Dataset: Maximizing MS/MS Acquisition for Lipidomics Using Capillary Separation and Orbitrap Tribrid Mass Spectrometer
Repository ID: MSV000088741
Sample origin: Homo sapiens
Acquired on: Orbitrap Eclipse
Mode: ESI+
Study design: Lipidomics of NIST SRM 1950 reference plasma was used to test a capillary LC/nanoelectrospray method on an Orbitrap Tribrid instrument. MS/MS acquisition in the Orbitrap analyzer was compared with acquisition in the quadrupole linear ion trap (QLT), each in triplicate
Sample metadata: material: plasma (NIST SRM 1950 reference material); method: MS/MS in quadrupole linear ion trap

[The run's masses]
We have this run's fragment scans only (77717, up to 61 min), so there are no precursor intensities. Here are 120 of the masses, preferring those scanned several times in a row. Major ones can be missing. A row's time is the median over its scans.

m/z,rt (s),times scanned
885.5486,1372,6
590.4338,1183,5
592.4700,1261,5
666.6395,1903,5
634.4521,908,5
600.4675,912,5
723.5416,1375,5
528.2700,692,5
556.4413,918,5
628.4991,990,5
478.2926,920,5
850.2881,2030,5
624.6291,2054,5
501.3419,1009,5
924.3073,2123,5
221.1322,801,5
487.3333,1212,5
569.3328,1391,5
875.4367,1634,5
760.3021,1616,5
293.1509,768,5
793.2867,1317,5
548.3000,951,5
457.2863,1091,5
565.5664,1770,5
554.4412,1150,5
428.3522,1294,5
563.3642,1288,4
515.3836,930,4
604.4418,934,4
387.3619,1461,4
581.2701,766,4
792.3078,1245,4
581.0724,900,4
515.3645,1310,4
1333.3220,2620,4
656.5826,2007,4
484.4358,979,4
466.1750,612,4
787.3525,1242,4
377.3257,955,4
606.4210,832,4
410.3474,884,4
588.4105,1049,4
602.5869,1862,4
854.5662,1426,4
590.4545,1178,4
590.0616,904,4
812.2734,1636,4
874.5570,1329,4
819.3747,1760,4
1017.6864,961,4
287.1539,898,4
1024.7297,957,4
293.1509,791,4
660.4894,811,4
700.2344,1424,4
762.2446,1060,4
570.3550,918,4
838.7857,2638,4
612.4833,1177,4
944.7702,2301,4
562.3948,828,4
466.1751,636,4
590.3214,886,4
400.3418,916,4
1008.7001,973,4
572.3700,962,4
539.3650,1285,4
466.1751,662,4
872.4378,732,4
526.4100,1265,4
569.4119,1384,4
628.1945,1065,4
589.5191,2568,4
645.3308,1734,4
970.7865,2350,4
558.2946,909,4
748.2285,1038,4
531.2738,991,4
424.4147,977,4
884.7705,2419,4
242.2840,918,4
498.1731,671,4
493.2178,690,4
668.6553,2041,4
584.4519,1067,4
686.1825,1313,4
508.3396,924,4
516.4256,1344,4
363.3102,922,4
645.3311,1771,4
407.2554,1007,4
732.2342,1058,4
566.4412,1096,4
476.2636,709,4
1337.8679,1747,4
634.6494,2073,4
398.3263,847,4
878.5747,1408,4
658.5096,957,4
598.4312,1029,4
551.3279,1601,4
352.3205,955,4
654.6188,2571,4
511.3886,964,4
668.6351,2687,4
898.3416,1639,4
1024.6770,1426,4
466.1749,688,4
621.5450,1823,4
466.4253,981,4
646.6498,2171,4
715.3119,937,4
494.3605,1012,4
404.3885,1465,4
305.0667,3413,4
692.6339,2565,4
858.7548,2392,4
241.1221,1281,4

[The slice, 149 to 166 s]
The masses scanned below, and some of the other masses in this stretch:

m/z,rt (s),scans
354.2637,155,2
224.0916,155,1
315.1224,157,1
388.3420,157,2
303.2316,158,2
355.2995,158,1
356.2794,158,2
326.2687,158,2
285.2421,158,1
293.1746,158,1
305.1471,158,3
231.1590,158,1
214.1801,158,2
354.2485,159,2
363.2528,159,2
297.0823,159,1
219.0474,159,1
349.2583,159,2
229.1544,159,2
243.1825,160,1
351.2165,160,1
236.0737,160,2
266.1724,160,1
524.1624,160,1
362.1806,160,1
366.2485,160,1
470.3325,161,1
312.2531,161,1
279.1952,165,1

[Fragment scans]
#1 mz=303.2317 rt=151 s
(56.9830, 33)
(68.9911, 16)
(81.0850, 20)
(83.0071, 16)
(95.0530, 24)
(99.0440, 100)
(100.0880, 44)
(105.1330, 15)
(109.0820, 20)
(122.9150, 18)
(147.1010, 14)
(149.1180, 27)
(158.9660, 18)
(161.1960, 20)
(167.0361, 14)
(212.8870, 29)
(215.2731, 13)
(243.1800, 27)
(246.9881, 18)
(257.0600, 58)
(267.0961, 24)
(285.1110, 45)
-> Best ion formula, uncertain: C20H31O2+. Much of the strong signal is not assigned to this ion.

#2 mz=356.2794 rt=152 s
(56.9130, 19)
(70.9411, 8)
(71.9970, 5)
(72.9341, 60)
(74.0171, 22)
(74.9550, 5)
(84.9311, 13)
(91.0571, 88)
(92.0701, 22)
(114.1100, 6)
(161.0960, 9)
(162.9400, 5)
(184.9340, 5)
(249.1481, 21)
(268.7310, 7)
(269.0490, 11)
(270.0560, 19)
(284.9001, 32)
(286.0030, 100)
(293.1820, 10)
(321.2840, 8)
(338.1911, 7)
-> Best ion formula, uncertain: C20H38NO4+. Much of the strong signal is not assigned to this ion.

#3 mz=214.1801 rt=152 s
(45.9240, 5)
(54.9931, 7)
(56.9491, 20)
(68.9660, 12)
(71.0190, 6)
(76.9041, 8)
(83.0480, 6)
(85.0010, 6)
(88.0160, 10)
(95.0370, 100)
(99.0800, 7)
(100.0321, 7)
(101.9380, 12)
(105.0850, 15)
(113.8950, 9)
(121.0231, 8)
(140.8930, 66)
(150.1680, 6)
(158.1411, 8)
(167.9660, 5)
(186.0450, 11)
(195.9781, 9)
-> Best ion formula, uncertain: C12H24NO2+.

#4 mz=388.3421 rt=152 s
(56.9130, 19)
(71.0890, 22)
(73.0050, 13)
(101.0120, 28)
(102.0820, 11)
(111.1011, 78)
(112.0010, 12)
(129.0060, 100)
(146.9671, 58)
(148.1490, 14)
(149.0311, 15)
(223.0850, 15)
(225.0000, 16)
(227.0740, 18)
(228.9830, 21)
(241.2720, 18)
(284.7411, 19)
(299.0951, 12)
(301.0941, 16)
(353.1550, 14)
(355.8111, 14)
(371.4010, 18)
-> Best ion formula, uncertain: C22H46NO4+. Much of the strong signal is not assigned to this ion.

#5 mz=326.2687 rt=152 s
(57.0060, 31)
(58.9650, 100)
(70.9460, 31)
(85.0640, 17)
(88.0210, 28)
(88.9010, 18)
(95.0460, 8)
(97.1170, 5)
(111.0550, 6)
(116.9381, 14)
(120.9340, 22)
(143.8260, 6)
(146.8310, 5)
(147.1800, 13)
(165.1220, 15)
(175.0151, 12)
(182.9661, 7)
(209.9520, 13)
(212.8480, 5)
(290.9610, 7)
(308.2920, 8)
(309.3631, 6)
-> Best ion formula, uncertain: C19H36NO3+. Much of the strong signal is not assigned to this ion.

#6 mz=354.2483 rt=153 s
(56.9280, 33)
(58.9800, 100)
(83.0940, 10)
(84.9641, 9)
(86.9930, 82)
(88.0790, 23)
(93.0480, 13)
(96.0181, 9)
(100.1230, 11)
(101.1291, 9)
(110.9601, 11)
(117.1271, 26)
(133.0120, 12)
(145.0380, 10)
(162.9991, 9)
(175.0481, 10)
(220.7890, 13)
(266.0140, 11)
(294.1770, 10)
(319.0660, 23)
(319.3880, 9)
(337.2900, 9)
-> Formula: undetermined. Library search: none.

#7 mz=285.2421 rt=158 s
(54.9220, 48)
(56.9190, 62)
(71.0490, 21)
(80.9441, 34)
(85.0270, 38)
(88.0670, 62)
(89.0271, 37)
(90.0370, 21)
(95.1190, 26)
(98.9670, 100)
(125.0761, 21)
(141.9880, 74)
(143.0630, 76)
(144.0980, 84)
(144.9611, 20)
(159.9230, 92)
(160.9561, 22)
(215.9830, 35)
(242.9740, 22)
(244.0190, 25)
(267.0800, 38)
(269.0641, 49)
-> Formula: undetermined. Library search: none.

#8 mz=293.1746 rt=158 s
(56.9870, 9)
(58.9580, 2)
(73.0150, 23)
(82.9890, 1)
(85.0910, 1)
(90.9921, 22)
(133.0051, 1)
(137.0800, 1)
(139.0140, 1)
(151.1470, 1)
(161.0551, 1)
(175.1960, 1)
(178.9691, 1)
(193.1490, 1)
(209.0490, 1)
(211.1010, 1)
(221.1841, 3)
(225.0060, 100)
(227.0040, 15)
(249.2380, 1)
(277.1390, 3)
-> Best ion formula, uncertain: C17H25O4+. Another ion of the same compound would help confirm this. Much of the strong signal is not assigned to this ion.

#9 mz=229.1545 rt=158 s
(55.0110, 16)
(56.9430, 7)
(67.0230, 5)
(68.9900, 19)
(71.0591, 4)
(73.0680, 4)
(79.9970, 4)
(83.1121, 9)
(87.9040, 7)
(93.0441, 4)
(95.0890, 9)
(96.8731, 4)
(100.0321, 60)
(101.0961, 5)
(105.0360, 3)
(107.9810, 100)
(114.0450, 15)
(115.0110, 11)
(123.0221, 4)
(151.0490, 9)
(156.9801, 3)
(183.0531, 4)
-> Best ion formula, uncertain: C11H21N2O3+. This scan alone may not settle the call.

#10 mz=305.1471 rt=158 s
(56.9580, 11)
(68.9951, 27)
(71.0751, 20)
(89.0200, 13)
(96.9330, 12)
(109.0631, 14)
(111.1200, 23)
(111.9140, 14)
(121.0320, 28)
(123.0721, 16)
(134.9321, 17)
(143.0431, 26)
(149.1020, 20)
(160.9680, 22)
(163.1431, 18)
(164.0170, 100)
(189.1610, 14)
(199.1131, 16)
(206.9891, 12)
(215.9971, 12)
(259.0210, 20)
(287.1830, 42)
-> Best ion formula, uncertain: C14H22N2NaO4+. Another ion of the same compound would help confirm this. Much of the strong signal is not assigned to this ion.

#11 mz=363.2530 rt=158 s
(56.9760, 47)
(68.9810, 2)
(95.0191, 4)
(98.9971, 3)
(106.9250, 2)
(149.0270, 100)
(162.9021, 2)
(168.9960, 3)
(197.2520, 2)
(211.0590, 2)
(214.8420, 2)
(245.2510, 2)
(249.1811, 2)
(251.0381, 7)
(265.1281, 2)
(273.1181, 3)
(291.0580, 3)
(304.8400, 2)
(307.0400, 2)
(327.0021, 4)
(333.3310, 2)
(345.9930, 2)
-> Best ion formula, uncertain: C22H35O4+. Much of the strong signal is not assigned to this ion.

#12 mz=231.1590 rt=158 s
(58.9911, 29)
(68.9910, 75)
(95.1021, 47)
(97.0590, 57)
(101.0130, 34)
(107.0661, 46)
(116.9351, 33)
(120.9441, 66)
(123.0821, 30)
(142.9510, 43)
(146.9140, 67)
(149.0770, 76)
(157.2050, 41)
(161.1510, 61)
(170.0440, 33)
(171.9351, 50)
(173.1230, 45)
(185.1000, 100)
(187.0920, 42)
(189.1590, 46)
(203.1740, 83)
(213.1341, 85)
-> Formula: undetermined. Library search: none.

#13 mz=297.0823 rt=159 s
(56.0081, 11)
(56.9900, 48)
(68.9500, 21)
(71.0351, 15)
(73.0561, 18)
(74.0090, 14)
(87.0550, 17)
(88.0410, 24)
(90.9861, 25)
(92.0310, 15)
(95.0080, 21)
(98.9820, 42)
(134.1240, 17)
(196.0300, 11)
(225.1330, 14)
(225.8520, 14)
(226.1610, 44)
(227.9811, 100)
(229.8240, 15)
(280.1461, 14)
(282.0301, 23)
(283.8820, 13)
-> Formula: undetermined. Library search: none.

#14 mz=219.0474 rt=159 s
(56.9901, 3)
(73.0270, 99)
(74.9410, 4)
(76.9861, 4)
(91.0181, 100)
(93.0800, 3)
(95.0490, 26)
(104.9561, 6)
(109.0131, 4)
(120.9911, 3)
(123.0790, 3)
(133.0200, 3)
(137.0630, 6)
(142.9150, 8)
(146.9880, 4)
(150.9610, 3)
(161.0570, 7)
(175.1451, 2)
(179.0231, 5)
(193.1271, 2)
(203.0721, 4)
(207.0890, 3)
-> Best ion formula, uncertain: C12H11O2S+. Another ion of the same compound would help confirm this.
Fragment ions: m/z 95.0490 C6H7O+

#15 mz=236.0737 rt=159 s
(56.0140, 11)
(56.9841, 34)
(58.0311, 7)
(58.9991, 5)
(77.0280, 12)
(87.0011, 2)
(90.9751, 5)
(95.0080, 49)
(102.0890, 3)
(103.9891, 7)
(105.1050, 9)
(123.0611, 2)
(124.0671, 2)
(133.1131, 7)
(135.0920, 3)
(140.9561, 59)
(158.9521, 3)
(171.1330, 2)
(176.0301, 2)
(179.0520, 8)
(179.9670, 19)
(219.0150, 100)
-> Ion formula C12H14NO2S+; adduct and structure open. This scan alone may not settle the call. Much of the strong signal is not assigned to this ion.

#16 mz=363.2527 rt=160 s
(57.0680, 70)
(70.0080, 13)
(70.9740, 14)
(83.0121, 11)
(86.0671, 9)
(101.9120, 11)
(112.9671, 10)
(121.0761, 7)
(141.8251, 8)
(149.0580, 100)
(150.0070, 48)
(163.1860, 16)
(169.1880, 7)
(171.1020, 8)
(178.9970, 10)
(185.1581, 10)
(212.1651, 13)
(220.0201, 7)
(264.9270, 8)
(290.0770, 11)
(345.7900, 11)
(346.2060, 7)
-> Best ion formula, uncertain: C22H35O4+. Much of the strong signal is not assigned to this ion.

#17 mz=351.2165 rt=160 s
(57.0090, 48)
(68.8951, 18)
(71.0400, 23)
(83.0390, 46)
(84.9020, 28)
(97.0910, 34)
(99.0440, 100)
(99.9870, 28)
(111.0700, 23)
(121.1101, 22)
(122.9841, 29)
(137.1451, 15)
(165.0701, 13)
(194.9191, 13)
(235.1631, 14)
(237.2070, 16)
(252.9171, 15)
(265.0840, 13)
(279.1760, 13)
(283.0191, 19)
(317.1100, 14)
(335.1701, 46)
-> Ion formula C20H31O5+; adduct and structure open. Much of the strong signal is not assigned to this ion.

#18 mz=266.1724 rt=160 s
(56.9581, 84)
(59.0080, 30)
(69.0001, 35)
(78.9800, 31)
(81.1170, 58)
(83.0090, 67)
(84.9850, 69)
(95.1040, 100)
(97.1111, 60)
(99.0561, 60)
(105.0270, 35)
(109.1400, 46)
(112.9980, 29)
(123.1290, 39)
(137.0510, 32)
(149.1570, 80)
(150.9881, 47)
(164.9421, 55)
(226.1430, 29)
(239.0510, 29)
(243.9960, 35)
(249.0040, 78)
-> Best ion formula, uncertain: C13H25NNaO3+. Another ion of the same compound would help confirm this. Much of the strong signal is not assigned to this ion.

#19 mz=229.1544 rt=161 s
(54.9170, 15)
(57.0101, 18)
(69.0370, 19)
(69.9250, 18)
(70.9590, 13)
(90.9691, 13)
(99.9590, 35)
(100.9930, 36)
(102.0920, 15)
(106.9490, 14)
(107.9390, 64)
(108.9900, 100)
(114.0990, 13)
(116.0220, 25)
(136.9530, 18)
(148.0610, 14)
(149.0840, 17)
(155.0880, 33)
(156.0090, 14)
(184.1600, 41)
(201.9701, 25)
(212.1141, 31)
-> Best ion formula, uncertain: C11H21N2O3+. This scan alone may not settle the call. Much of the strong signal is not assigned to this ion.

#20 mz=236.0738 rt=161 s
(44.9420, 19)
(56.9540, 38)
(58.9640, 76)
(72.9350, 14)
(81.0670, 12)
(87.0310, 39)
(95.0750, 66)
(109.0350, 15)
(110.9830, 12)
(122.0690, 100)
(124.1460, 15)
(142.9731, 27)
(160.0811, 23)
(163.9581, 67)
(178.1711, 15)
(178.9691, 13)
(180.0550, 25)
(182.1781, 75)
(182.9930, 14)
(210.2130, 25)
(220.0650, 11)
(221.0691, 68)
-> Ion formula C12H14NO2S+; adduct and structure open. This scan alone may not settle the call. Much of the strong signal is not assigned to this ion.

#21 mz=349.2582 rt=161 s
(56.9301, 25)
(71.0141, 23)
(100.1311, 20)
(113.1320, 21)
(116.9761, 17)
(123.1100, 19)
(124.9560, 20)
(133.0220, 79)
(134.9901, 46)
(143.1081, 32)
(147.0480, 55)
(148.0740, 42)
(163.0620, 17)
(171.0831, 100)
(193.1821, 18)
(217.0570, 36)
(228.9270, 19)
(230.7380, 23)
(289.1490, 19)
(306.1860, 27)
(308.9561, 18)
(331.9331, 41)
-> Formula: undetermined. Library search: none.

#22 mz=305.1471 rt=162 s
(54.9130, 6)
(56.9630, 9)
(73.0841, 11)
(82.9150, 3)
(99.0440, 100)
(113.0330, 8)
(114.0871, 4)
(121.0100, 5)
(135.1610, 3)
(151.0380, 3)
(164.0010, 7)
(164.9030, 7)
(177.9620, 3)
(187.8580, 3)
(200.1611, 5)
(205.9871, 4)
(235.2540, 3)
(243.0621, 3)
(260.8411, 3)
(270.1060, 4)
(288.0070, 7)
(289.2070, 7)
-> Best ion formula, uncertain: C14H22N2NaO4+.
Fragment ions: m/z 99.0440 C5H7O2+

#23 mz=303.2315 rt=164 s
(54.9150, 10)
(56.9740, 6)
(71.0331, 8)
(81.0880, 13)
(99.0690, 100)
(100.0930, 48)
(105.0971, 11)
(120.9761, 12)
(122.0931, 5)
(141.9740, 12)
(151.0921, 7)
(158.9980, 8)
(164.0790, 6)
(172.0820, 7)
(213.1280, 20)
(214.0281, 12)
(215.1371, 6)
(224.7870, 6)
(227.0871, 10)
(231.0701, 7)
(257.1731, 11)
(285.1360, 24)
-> Best ion formula, uncertain: C20H31O2+. This scan alone may not settle the call. Much of the strong signal is not assigned to this ion.

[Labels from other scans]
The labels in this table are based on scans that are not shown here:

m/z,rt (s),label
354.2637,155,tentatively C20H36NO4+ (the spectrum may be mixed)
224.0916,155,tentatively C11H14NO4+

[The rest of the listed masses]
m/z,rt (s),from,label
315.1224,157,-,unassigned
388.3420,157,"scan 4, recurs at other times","tentatively C22H46NO4+ (the spectrum may be mixed) (perhaps background, or a peak's tail)"
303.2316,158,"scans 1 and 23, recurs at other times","tentatively C20H31O2+ (the spectrum may be mixed) (perhaps background, or a peak's tail)"
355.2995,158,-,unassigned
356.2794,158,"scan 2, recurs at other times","tentatively C20H38NO4+ (the spectrum may be mixed) (perhaps background, or a peak's tail)"
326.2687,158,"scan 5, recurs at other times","tentatively C19H36NO3+ (the spectrum may be mixed) (perhaps background, or a peak's tail)"
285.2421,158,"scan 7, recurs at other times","unassigned (perhaps background, or a peak's tail)"
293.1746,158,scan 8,tentatively C17H25O4+ (the spectrum may be mixed)
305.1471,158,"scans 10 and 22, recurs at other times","tentatively C14H22N2NaO4+ (the spectrum may be mixed) (perhaps background, or a peak's tail)"
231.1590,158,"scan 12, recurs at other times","unassigned (perhaps background, or a peak's tail)"
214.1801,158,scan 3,tentatively C12H24NO2+
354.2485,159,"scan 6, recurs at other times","unassigned (perhaps background, or a peak's tail)"
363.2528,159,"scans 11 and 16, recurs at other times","tentatively C22H35O4+ (the spectrum may be mixed) (perhaps background, or a peak's tail)"
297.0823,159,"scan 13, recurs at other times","unassigned (perhaps background, or a peak's tail)"
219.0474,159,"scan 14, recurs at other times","tentatively C12H11O2S+ (perhaps background, or a peak's tail)"
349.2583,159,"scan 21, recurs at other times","unassigned (perhaps background, or a peak's tail)"
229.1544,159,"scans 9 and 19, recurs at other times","tentatively C11H21N2O3+ (perhaps background, or a peak's tail)"
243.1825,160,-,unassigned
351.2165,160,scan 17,probably C20H31O5+ (the spectrum may be mixed)
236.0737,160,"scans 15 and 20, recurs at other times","probably C12H14NO2S+ (the spectrum may be mixed) (perhaps background, or a peak's tail)"
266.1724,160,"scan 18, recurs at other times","tentatively C13H25NNaO3+ (the spectrum may be mixed) (perhaps background, or a peak's tail)"
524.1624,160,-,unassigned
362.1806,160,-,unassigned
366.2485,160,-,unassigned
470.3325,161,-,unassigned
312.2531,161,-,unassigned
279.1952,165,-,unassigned